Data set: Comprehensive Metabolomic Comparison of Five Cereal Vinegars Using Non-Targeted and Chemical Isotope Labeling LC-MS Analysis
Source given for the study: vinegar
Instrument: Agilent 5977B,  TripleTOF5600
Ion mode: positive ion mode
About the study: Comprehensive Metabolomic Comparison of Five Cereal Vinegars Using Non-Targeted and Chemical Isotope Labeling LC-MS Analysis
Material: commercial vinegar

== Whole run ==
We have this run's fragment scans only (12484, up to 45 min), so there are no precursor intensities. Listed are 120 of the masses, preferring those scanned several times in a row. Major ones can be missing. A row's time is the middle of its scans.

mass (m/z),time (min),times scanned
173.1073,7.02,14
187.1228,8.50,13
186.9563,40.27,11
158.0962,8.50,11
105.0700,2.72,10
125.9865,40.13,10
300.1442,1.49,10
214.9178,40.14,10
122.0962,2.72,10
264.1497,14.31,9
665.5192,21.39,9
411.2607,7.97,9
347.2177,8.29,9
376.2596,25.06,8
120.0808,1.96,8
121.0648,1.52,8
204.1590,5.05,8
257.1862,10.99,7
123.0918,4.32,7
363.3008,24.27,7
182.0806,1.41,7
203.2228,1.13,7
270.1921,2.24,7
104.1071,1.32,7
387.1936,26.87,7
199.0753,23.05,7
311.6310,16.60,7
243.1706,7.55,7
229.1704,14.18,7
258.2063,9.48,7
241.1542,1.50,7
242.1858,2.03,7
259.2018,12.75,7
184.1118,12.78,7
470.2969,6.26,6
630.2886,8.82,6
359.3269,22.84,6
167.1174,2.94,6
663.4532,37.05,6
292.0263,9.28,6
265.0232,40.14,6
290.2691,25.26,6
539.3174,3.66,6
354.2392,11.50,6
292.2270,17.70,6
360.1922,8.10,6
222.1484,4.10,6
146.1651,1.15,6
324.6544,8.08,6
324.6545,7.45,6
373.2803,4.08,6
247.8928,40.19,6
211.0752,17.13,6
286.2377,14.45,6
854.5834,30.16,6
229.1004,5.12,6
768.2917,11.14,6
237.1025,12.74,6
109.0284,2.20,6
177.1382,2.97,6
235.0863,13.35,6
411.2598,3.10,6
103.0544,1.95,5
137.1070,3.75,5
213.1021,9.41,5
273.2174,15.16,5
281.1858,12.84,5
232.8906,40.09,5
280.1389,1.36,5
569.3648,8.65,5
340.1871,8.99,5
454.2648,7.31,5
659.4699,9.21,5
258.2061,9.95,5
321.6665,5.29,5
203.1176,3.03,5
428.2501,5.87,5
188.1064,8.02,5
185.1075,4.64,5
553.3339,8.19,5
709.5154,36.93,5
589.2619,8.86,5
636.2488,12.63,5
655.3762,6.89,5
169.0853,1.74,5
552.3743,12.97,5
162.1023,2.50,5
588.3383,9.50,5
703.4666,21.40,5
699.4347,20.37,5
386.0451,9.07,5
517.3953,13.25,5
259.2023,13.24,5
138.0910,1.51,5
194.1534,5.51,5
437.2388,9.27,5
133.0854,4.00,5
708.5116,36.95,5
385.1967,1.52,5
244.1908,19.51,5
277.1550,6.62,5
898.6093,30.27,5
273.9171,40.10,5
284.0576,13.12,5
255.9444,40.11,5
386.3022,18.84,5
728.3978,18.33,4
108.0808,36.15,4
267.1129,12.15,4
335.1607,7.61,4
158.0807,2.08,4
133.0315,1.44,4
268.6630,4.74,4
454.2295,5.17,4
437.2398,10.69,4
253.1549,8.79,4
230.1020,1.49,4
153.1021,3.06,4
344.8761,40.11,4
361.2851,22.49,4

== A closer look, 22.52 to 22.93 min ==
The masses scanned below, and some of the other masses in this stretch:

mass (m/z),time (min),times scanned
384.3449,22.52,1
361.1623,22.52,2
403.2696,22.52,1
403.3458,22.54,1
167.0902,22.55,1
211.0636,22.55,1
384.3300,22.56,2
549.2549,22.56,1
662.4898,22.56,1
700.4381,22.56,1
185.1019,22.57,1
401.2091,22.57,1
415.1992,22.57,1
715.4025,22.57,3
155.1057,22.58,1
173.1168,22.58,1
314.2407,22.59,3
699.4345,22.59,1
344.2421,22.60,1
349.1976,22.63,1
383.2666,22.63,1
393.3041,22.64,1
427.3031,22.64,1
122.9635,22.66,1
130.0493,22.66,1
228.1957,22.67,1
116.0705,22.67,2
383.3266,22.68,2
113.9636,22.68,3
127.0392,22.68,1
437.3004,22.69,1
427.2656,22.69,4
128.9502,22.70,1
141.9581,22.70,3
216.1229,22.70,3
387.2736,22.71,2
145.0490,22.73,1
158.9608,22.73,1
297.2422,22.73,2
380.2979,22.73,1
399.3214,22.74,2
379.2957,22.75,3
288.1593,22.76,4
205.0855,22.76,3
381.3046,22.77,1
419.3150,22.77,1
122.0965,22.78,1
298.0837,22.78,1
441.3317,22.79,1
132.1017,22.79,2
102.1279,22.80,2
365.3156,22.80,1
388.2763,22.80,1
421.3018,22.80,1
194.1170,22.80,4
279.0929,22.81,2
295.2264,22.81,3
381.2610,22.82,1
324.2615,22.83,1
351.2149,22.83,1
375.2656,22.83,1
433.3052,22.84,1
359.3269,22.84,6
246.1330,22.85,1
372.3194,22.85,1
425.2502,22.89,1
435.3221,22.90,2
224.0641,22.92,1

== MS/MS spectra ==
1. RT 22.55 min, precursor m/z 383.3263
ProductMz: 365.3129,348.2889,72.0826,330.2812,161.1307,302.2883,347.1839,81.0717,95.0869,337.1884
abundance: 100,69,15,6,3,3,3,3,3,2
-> Ion formula probably C22H43N2O3+. The call may need more than this one scan.

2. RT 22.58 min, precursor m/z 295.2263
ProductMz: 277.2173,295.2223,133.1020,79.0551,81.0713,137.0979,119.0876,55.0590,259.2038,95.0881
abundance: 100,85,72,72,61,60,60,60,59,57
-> Mass differences fit H2O to 277.2173. Fragments with one fitting formula: 133.1020 C10H13+, 79.0551 C6H7+. No confident formula. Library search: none.

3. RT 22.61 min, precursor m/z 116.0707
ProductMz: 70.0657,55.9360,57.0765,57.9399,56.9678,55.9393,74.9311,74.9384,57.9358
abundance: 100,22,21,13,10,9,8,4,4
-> Tentatively Proline, O=C(O)C1CCCN1 or a related isomer (C5H9NO2, [M+H]+). Confidence 0.60. Likely class: Carboxylic acids and derivatives.
Structure candidates for C5H9NO2 [M+H]+, most likely first: Proline, O=C(O)C1CCCN1: 44%; something else: 56%
Peak formulas, by exact mass: 70.0657 = C4H8N+ (loss of CH2O2)

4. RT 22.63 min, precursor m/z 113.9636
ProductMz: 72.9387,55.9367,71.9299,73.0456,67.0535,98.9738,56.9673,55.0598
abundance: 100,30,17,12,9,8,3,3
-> Reads as inorganic or metal-containing ion. Confidence 0.80.

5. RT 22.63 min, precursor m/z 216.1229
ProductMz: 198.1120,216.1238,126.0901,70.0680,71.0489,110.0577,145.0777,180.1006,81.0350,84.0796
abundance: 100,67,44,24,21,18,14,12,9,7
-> Ion formula probably C10H18NO4+. The call may need more than this one scan. Confidence 0.82.
Peak formulas, by exact mass: 216.1238 = precursor; 198.1120 = C10H16NO3+ (loss of H2O); 180.1006 = C10H14NO2+ (loss of 2 H2O); 126.0901 = C7H12NO+ (loss of C3H6O3); 84.0796 = C5H10N+ (loss of C5H8O4); 71.0489 = C4H7O+ (loss of C6H11NO3)

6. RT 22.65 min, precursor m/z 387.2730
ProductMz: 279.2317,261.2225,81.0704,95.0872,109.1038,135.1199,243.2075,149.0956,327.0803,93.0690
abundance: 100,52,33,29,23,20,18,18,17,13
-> Ion formula probably C21H39O6+. Confidence 0.55.
Peak formulas, by exact mass: 279.2317 = C18H31O2+ (loss of C3H8O4); 261.2225 = C18H29O+; 149.0956 = C10H13O+; 93.0690 = C7H9+; 81.0704 = C6H9+

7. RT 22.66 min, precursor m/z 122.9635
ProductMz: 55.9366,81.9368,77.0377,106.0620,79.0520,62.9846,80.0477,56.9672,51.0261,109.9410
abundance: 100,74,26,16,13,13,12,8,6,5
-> Reads as inorganic or metal-containing ion. Confidence 0.80.

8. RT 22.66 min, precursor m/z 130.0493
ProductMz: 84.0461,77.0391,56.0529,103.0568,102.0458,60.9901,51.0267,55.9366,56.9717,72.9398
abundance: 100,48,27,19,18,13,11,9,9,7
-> Ion formula C5H8NO3+; adduct and structure open.

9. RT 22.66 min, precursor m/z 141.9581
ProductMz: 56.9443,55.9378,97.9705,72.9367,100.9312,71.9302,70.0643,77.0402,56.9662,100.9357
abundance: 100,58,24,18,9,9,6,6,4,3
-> Reads as inorganic or metal-containing ion. Confidence 0.80.

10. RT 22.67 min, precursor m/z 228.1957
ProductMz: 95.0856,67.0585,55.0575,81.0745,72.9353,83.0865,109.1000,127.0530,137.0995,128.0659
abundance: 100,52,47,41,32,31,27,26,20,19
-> Ion formula probably C13H26NO2+. The call may need more than this one scan. Some main peaks are unassigned, so the spectrum may be mixed.

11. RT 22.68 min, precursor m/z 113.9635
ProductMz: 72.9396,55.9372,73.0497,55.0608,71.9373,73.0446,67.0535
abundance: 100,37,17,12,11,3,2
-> Reads as inorganic or metal-containing ion. Confidence 0.80.

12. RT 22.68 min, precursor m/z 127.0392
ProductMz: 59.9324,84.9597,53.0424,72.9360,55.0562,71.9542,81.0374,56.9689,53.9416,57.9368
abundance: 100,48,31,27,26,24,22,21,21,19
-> Ion formula probably C6H7O3+. Another ion of the same compound would help confirm this. Some main peaks are unassigned, so the spectrum may be mixed.

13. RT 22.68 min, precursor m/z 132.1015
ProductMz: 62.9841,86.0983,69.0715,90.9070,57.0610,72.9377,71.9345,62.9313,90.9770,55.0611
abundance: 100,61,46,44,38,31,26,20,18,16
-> Ion formula C6H14NO2+; adduct and structure open. This scan alone may not settle the call. Some main peaks are unassigned, so the spectrum may be mixed.

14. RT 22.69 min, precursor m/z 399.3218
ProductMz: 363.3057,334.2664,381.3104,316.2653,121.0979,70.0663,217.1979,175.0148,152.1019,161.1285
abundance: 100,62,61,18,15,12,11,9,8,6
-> Mass differences fit H2O to 381.3104. Fragments with one fitting formula: 70.0663 C4H8N+. No confident formula. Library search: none.

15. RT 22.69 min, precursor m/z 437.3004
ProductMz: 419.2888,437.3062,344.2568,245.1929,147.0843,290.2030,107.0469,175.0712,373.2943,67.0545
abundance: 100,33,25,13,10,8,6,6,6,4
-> Ion formula probably C24H41N2O5+. Another ion of the same compound would help confirm this. Confidence 0.78.
Peak formulas, by exact mass: 437.3062 = precursor; 419.2888 = C24H39N2O4+ (loss of H2O); 344.2568 = C22H34NO2+ (loss of C2H7NO3); 175.0712 = C6H11N2O4+; 67.0545 = C5H7+

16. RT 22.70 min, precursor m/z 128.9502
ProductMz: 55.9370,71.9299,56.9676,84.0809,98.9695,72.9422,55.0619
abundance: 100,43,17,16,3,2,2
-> Reads as inorganic or metal-containing ion. Confidence 0.80.

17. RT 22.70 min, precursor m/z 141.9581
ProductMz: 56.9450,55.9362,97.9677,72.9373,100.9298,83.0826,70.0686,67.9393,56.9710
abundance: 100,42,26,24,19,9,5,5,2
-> Reads as inorganic or metal-containing ion. Confidence 0.80.

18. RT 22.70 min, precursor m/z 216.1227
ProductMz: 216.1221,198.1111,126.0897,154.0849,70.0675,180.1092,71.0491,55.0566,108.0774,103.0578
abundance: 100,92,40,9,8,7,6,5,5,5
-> Ion formula probably C10H18NO4+. The call may need more than this one scan. Confidence 0.81.
Peak formulas, by exact mass: 216.1221 = precursor; 198.1111 = C10H16NO3+ (loss of H2O); 71.0491 = C4H7O+ (loss of C6H11NO3)

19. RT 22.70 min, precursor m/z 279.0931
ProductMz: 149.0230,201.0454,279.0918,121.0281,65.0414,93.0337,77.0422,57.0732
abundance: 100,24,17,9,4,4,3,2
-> Ion formula C18H16OP+; adduct and structure open. Some main peaks are unassigned, so the spectrum may be mixed.

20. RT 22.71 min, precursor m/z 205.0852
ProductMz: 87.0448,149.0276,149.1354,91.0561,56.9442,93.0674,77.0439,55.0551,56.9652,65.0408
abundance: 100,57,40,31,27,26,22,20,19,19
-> Ion formula probably C12H13O3+. This scan alone may not settle the call. Some main peaks are unassigned, so the spectrum may be mixed.

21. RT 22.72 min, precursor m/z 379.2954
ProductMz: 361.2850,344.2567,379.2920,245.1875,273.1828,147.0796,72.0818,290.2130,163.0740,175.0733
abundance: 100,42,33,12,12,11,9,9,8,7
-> C22H39N2O3+; most likely C22H38N2O3 as [M+H]+. No structure assigned. Confidence 0.89.
Peak formulas, by exact mass: 379.2920 = precursor; 361.2850 = C22H37N2O2+ (loss of H2O); 344.2567 = C22H34NO2+ (loss of H2O + NH3); 290.2130 = C18H28NO2+ (loss of C4H11NO); 245.1875 = C12H25N2O3+ (loss of C10H14); 147.0796 = C10H11O+; 72.0818 = C4H10N+

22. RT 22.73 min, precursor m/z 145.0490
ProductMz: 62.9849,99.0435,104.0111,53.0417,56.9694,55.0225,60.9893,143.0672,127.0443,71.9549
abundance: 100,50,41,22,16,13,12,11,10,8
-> Ion formula probably C6H9O4+. Some main peaks are unassigned, so the spectrum may be mixed.

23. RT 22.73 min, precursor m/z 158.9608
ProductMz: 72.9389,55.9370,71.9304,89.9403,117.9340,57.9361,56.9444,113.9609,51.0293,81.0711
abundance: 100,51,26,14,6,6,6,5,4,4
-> Reads as inorganic or metal-containing ion. Confidence 0.80.

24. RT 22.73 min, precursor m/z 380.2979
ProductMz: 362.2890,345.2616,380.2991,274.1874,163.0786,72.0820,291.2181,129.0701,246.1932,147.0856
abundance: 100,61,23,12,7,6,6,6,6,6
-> Ion formula C22H39N2O3+; adduct and structure open. What was isolated is the M+1 isotope of that ion.

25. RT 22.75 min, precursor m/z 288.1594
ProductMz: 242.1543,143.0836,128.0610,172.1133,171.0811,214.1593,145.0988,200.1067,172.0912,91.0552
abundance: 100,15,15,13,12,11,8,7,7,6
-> C17H22NO3+; most likely C17H21NO3 as [M+H]+. No structure assigned. Confidence 0.94.
Peak formulas, by exact mass: 242.1543 = C16H20NO+ (loss of CH2O2); 214.1593 = C15H20N+ (loss of C2H2O3); 200.1067 = C13H14NO+ (loss of C4H8O2); 172.1133 = C12H14N+ (loss of C5H8O3); 171.0811 = C12H11O+ (loss of C5H11NO2); 128.0610 = C10H8+•; 91.0552 = C7H7+ (loss of C10H15NO3)

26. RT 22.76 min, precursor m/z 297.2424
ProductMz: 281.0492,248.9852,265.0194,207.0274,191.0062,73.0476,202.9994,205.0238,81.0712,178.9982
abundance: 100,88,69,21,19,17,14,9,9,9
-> Reads as siloxane background ion. This scan alone may not settle the call. Confidence 0.93.

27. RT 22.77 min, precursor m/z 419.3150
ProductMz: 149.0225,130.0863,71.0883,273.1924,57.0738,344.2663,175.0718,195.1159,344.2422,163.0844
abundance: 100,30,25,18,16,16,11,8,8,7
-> C26H43O4+; most likely C26H42O4 as [M+H]+. No structure assigned.

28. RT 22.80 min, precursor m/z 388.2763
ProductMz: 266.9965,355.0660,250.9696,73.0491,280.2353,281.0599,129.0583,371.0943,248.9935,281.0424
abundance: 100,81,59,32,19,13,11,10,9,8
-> Reads as siloxane background ion. Confidence 0.95.

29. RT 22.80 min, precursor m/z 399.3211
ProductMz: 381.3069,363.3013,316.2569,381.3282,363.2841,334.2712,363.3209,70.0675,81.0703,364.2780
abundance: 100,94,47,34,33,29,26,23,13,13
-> Mass differences fit 2 H2O to 363.3013. Fragments with one fitting formula: 81.0703 C6H9+. No confident formula. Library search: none.

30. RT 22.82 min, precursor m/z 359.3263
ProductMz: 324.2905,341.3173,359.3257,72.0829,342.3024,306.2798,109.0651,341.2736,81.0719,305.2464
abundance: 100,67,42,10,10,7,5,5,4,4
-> C20H43N2O3+; most likely C20H42N2O3 as [M+H]+. No structure assigned. Confidence 0.86.
Structure candidates for C20H42N2O3 [M+H]+, most likely first: NCCCCNC(=O)CCCCCCCCC(O)CCCCCCO (in silico): 8%; NCCCCNC(=O)CCCCCCCC(O)CCCCCCCO (in silico): 7%; something else: 85%
Peak formulas, by exact mass: 359.3257 = precursor; 342.3024 = C20H40NO3+ (loss of NH3); 341.3173 = C20H41N2O2+ (loss of H2O); 324.2905 = C20H38NO2+ (loss of H2O + NH3); 306.2798 = C20H36NO+ (loss of 2 H2O + NH3); 109.0651 = C7H9O+

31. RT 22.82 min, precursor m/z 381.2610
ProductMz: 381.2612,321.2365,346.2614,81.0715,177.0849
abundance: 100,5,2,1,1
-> Ion formula C20H38NaO5+; adduct and structure open. Another ion of the same compound would help confirm this.

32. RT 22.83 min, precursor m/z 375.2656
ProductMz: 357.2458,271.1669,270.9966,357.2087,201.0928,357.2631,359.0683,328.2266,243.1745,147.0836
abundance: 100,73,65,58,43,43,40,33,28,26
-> No confident formula. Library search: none.

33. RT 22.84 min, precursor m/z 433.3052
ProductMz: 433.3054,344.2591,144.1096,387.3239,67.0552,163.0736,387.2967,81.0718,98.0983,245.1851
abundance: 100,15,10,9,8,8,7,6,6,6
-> Ion formula probably C25H41N2O4+.

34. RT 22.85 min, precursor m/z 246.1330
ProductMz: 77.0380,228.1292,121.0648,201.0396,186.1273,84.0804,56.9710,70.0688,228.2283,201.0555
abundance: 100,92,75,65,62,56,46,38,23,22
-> Mass differences fit C6H10O5 to 84.0804. Fragments with one fitting formula: 84.0804 C5H10N+. Commonly read as 84.0804 (lysine or pipecolate immonium), though other structures fit. No confident formula. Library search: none.

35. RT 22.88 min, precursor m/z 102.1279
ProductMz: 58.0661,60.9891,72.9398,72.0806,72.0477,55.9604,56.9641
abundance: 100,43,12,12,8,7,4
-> C6H16N+; most likely C6H15N as [M+H]+. No structure assigned. Confidence 0.98.
Structure candidates, most likely first: Triethylamine, CCN(CC)CC as [M+H]+: 40%; diethyl(dimethyl)azanium, CC[N+](C)(C)CC as [M]+: 4%; something else: 56%
Peak formulas, by exact mass: 72.0806 = C4H10N+ (loss of C2H6); 58.0661 = C3H8N+ (loss of C3H8)

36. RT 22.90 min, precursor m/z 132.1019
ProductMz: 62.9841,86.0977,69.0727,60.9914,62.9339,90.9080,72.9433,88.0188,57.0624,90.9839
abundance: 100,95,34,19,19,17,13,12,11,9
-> Ion formula probably C6H14NO2+. The call may need more than this one scan. Some main peaks are unassigned, so the spectrum may be mixed.

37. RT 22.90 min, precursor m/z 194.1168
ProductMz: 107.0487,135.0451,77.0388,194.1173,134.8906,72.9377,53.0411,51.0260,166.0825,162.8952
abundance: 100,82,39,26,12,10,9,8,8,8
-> Ion formula probably C11H16NO2+. The call may need more than this one scan. Confidence 0.64.
Peak formulas, by exact mass: 194.1173 = precursor; 135.0451 = C8H7O2+ (loss of C3H9N); 107.0487 = C7H7O+ (loss of C4H9NO); 77.0388 = C6H5+ (loss of C5H11NO2)

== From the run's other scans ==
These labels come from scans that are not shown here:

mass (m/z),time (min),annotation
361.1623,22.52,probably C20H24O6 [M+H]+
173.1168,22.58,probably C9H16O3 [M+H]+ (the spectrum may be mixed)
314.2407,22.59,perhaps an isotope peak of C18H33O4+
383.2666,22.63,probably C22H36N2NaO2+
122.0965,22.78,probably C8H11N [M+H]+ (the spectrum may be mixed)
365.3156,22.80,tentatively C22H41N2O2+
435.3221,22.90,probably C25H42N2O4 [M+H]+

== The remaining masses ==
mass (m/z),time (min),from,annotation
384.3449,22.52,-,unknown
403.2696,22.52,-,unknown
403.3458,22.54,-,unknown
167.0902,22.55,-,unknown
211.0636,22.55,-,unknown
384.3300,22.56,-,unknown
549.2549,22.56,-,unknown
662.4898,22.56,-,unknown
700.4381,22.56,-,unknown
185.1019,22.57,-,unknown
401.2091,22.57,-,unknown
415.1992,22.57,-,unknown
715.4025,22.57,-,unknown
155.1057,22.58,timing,probably [M+H-H2O]+ of the molecule that gives 173.1168 (C9H16O3)
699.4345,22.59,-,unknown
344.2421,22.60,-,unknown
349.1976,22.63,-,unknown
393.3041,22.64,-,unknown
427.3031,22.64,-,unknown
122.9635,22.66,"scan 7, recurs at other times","probably an inorganic or metal-containing ion (perhaps background, or a peak's tail)"
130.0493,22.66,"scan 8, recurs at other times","probably C5H8NO3+ (perhaps background, or a peak's tail)"
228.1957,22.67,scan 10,tentatively C13H26NO2+ (the spectrum may be mixed)
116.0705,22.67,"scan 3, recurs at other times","tentatively Proline or an isomer, C5H9NO2 [M+H]+ (perhaps background, or a peak's tail)"
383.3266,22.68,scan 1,tentatively C22H43N2O3+
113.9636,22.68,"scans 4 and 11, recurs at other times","probably an inorganic or metal-containing ion (perhaps background, or a peak's tail)"
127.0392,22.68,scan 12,tentatively C6H7O3+ (the spectrum may be mixed)
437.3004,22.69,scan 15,tentatively C24H41N2O5+
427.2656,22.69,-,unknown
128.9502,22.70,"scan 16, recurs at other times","probably an inorganic or metal-containing ion (perhaps background, or a peak's tail)"
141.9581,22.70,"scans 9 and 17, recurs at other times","probably an inorganic or metal-containing ion (perhaps background, or a peak's tail)"
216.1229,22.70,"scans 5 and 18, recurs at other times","tentatively C10H18NO4+ (perhaps background, or a peak's tail)"
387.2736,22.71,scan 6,tentatively C21H39O6+
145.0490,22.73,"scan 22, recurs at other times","tentatively C6H9O4+ (the spectrum may be mixed) (perhaps background, or a peak's tail)"
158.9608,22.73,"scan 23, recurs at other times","probably an inorganic or metal-containing ion (perhaps background, or a peak's tail)"
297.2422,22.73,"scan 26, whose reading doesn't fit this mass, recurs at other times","unknown (perhaps background, or a peak's tail)"
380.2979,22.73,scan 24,perhaps an isotope peak of C22H39N2O3+
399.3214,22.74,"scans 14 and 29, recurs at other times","unknown (perhaps background, or a peak's tail)"
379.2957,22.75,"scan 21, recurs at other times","probably C22H38N2O3 [M+H]+ (perhaps background, or a peak's tail)"
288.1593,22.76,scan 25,probably C17H21NO3 [M+H]+
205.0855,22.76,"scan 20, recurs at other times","tentatively C12H13O3+ (the spectrum may be mixed) (perhaps background, or a peak's tail)"
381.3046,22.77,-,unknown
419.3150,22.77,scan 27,probably C26H42O4 [M+H]+
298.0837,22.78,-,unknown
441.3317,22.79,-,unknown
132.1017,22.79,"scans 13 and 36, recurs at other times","probably C6H14NO2+ (the spectrum may be mixed) (perhaps background, or a peak's tail)"
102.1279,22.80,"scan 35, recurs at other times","probably C6H15N [M+H]+ (perhaps background, or a peak's tail)"
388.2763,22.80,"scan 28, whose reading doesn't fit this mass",unknown
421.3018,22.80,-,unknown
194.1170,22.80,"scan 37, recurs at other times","tentatively C11H16NO2+ (perhaps background, or a peak's tail)"
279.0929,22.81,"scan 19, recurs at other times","probably C18H16OP+ (the spectrum may be mixed) (perhaps background, or a peak's tail)"
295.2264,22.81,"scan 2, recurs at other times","unknown (perhaps background, or a peak's tail)"
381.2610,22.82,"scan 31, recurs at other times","probably C20H38NaO5+ (perhaps background, or a peak's tail)"
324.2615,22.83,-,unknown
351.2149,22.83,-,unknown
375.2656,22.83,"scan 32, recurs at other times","unknown (perhaps background, or a peak's tail)"
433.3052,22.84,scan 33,tentatively C25H41N2O4+
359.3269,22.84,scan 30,probably C20H42N2O3 [M+H]+
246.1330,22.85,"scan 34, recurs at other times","unknown (perhaps background, or a peak's tail)"
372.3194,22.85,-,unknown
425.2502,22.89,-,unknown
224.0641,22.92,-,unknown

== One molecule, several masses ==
- At 22.58 min, 2 masses probably come from one molecule, C9H16O3: 173.1168 [M+H]+ and 155.1057 [M+H-H2O]+.